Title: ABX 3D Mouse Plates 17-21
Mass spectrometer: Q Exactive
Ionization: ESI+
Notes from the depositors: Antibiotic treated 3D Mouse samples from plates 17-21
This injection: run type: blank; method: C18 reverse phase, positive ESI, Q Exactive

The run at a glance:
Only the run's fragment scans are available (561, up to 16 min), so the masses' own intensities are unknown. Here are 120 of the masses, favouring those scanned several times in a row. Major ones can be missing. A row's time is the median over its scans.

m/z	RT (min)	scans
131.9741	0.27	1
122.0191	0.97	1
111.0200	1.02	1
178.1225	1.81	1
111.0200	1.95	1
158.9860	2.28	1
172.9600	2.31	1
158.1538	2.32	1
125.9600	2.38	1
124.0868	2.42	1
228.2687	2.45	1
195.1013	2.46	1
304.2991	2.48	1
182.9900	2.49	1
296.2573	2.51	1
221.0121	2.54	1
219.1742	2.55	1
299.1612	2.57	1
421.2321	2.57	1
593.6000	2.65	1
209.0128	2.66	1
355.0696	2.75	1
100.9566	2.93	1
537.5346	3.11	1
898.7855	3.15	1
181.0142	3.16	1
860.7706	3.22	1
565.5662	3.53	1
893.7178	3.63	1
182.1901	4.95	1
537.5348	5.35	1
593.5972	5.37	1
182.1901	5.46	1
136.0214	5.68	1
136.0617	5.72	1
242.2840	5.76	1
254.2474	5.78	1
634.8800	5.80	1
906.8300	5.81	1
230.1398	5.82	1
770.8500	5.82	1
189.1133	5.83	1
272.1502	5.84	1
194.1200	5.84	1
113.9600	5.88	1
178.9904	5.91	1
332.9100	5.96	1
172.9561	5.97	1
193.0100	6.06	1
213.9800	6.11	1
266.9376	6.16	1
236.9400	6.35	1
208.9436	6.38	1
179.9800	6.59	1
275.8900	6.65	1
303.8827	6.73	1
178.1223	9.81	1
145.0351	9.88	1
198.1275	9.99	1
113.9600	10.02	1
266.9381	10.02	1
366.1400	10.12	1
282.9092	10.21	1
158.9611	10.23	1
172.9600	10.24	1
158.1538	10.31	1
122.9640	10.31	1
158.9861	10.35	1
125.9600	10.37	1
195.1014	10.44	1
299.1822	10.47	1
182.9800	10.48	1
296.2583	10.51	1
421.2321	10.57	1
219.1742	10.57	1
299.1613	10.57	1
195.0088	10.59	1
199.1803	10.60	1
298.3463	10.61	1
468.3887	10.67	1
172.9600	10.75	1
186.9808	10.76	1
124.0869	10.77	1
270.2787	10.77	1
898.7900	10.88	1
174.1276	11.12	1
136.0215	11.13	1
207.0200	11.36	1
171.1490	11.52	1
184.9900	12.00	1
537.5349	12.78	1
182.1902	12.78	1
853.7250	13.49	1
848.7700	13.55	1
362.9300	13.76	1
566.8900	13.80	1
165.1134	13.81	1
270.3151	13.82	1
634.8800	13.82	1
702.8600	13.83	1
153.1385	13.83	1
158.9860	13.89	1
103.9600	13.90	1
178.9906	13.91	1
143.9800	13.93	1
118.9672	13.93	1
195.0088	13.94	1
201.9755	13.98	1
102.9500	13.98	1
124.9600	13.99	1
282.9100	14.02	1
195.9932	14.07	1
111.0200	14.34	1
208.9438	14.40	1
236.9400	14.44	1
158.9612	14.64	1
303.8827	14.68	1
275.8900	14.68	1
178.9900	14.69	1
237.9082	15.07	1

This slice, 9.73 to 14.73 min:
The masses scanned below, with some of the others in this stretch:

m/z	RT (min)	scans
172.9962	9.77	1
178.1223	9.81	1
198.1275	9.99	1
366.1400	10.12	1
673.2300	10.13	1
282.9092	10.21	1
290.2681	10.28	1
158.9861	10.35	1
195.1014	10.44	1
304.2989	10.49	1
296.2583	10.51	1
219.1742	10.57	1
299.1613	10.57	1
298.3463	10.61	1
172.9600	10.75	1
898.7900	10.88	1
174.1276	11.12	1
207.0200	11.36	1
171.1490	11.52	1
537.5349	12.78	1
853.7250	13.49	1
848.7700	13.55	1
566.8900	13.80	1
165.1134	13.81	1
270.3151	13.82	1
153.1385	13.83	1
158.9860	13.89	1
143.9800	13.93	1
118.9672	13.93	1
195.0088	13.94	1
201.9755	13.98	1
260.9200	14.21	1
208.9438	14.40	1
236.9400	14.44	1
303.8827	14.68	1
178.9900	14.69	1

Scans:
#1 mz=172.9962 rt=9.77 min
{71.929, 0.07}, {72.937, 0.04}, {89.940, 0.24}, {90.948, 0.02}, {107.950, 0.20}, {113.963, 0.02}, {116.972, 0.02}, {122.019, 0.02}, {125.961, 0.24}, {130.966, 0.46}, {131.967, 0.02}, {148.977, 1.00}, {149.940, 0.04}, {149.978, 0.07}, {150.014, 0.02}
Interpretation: Reads as inorganic or metal-containing ion.

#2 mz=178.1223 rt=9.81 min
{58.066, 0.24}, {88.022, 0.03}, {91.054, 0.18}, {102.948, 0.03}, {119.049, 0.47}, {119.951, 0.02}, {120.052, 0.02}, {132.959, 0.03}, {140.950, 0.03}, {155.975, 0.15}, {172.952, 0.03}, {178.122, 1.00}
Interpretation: Ion formula C11H16NO+; adduct and structure open.
Annotated peaks:
  58.066 = C3H8N+
  91.054 = C7H7+ (loss of C4H9NO)
  119.049 = C8H7O+ (loss of C3H9N)
  178.122 = precursor
Possible structures for C11H16NO [M]+ (probability):
  trimethyl(phenacyl)azanium, C[N+](C)(C)CC(=O)c1ccccc1: 23%
  (3-formylphenyl)methyl-trimethylazanium, C[N+](C)(C)Cc1cccc(C=O)c1: 18%
  (2-formylphenyl)methyl-trimethylazanium, C[N+](C)(C)Cc1ccccc1C=O: 17%
  (4-formylphenyl)methyl-trimethylazanium, C[N+](C)(C)Cc1ccc(C=O)cc1: 4%
  not listed: 38%

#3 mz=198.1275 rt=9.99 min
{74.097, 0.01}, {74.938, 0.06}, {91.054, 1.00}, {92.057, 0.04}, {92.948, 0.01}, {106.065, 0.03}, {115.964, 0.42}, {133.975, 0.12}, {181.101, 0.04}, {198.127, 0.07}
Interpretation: Ion formula C14H16N+; adduct and structure open. Likely class: Benzene and substituted derivatives.
Annotated peaks:
  91.054 = C7H7+
  181.101 = C14H13+ (loss of NH3)
  198.127 = precursor

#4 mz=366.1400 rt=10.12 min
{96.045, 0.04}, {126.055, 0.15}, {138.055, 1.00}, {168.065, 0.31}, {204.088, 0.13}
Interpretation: [M+H-H2O]+ of C14H25NO11: Gal.beta.1-4GlcNAc, CC(=O)NC1C(O)OC(CO)C(OC2OC(CO)C(O)C(O)C2O)C1O, or an isomer much like it. Likely class: Organooxygen compounds.
Annotated peaks:
  96.045 = C5H6NO+
  126.055 = C6H8NO2+
  138.055 = C7H8NO2+
  168.065 = C8H10NO3+
Possible structures for C14H25NO11 [M+H-H2O]+ (probability):
  Gal.beta.1-4GlcNAc, CC(=O)NC1C(O)OC(CO)C(OC2OC(CO)C(O)C(O)C2O)C1O: 37%
  Glycan Lacto-N-biose, CC(=O)NC1C(O)OC(CO)C(O)C1OC1OC(CO)C(O)C(O)C1O: 6%
  not listed: 57%

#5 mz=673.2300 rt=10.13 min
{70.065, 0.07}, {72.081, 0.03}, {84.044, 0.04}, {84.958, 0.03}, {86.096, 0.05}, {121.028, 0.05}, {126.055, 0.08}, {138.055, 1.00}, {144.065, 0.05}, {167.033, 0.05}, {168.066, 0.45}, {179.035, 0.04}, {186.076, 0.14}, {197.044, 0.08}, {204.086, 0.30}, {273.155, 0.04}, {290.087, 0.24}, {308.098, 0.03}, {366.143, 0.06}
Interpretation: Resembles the [M+H-H2O]+ spectrum of 6'-SLN (CC(=O)NC1C(O)OC(CO)C(OC2OC(COC3(C(=O)O)CC(O)C(NC(C)=O)C(C(O)C(O)CO)O3)C(O)C(O)C2O)C1O, m/z 657.2349); the precursor differs by +O. That gives C25H41N2O19+. Probably an extra oxygen (hydroxylated or oxidized form); the site is not known.
Annotated peaks:
  84.044 = C4H6NO+
  121.028 = C7H5O2+
  126.055 = C6H8NO2+
  138.055 = C7H8NO2+
  144.065 = C6H10NO3+
  167.033 = C8H7O4+
  168.066 = C8H10NO3+
  186.076 = C8H12NO4+
  197.044 = C9H9O5+
  204.086 = C8H14NO5+
  290.087 = C11H16NO8+
  308.098 = C11H18NO9+

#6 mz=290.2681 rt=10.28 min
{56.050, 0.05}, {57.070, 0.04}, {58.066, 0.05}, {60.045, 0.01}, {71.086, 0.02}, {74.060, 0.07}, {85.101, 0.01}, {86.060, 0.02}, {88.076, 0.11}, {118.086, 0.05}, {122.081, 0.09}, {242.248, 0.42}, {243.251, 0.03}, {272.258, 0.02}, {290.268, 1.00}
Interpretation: Ion formula C16H36NO3+; adduct and structure open. Likely class: Organonitrogen compounds.
Annotated peaks:
  56.050 = C3H6N+
  57.070 = C4H9+
  58.066 = C3H8N+
  71.086 = C5H11+
  74.060 = C3H8NO+
  86.060 = C4H8NO+
  88.076 = C4H10NO+
  118.086 = C5H12NO2+
  122.081 = C4H12NO3+
  242.248 = C15H32NO+ (loss of CH4O2)
  272.258 = C16H34NO2+ (loss of H2O)
  290.268 = precursor

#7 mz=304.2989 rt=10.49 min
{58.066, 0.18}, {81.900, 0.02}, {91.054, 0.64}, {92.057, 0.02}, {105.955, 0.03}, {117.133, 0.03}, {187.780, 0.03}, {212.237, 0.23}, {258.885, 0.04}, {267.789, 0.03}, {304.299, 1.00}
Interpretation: [M]+ of C21H38N: Benzododecinium, CCCCCCCCCCCC[N+](C)(C)Cc1ccccc1, or an isomer much like it. Likely class: Benzene and substituted derivatives.
Annotated peaks:
  58.066 = C3H8N+
  91.054 = C7H7+
  212.237 = C14H30N+ (loss of C7H8)
  304.299 = precursor
Possible structures for C21H38N [M]+ (probability):
  Benzododecinium, CCCCCCCCCCCC[N+](C)(C)Cc1ccccc1: 48%
  not listed: 52%

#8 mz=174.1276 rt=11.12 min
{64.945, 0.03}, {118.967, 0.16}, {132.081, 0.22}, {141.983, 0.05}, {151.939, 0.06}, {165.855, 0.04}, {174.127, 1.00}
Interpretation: C12H16N+; most likely C12H15N as [M+H]+. No structure assigned.

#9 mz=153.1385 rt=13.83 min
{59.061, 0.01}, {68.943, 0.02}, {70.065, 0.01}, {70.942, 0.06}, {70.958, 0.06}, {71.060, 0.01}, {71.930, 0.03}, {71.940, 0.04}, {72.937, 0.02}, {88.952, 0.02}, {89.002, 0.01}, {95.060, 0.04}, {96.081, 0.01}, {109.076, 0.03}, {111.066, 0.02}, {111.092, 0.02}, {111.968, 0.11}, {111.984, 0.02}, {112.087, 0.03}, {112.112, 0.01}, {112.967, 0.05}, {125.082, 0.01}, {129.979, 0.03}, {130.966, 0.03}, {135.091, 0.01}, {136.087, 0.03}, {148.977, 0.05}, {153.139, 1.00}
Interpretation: Ion formula probably C9H17N2+. Another ion of the same compound would help confirm this.

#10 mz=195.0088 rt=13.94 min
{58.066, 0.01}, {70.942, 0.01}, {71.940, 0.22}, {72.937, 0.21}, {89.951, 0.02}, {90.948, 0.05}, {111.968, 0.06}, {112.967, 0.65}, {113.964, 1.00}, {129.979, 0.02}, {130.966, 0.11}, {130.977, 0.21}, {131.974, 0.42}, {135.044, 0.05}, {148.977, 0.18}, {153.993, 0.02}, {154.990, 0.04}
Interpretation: Reads as inorganic or metal-containing ion.

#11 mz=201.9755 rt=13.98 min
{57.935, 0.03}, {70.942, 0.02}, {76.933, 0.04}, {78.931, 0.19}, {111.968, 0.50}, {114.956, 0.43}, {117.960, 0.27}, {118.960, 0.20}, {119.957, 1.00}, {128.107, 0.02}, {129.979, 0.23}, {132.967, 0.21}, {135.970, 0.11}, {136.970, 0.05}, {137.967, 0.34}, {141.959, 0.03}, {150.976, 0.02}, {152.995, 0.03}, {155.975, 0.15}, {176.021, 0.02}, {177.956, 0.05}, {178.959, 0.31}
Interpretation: Reads as inorganic or metal-containing ion.

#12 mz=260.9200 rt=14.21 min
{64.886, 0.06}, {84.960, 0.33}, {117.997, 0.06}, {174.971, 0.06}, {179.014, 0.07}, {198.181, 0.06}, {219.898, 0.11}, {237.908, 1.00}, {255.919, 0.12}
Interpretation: Reads as inorganic or metal-containing ion.

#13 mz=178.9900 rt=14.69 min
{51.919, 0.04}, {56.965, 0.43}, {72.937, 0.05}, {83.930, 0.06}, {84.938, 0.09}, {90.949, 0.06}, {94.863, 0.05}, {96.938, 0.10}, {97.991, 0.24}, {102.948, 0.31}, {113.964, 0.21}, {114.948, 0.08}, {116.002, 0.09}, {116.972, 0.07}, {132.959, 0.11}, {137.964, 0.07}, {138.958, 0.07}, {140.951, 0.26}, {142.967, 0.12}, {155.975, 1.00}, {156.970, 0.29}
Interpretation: Reads as inorganic or metal-containing ion.

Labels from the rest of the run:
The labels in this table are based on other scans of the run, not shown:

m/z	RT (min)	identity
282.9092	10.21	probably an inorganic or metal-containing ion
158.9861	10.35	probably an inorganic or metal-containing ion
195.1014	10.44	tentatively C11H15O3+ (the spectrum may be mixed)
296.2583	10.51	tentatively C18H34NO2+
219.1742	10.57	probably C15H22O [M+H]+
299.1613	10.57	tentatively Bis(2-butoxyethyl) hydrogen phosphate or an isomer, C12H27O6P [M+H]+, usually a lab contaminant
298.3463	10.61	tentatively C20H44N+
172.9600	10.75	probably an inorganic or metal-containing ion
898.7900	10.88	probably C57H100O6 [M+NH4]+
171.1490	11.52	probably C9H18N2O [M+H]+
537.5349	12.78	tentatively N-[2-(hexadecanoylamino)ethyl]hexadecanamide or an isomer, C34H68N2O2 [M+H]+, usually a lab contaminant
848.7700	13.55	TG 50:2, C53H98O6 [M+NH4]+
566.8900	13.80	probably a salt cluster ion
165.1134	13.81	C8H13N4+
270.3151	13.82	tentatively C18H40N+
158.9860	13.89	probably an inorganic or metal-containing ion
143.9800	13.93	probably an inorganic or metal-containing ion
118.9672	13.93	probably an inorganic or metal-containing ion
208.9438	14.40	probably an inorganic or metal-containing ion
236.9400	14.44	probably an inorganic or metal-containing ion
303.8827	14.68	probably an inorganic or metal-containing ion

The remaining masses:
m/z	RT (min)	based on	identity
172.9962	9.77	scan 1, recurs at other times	probably an inorganic or metal-containing ion (perhaps background, or a peak's tail)
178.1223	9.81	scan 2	C11H16NO+
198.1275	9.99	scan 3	C14H16N+
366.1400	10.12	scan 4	Gal.beta.1-4GlcNAc or an isomer, C14H25NO11 [M+H-H2O]+
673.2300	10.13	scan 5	C25H41N2O19+
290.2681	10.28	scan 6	C16H36NO3+
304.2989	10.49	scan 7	Benzododecinium or an isomer, C21H38N [M]+, usually a lab contaminant
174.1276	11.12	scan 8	probably C12H15N [M+H]+
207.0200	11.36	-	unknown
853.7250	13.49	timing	probably [M+Na]+ of the molecule that gives 848.7700 (TG 50:2)
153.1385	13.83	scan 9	tentatively C9H17N2+
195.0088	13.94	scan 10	probably an inorganic or metal-containing ion
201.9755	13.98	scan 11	probably an inorganic or metal-containing ion
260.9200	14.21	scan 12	probably an inorganic or metal-containing ion
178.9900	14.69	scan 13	probably an inorganic or metal-containing ion

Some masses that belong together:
- At 13.55 min, 2 masses probably come from one molecule, TG 50:2 (C53H98O6): 848.7700 [M+NH4]+ and 853.7250 [M+Na]+.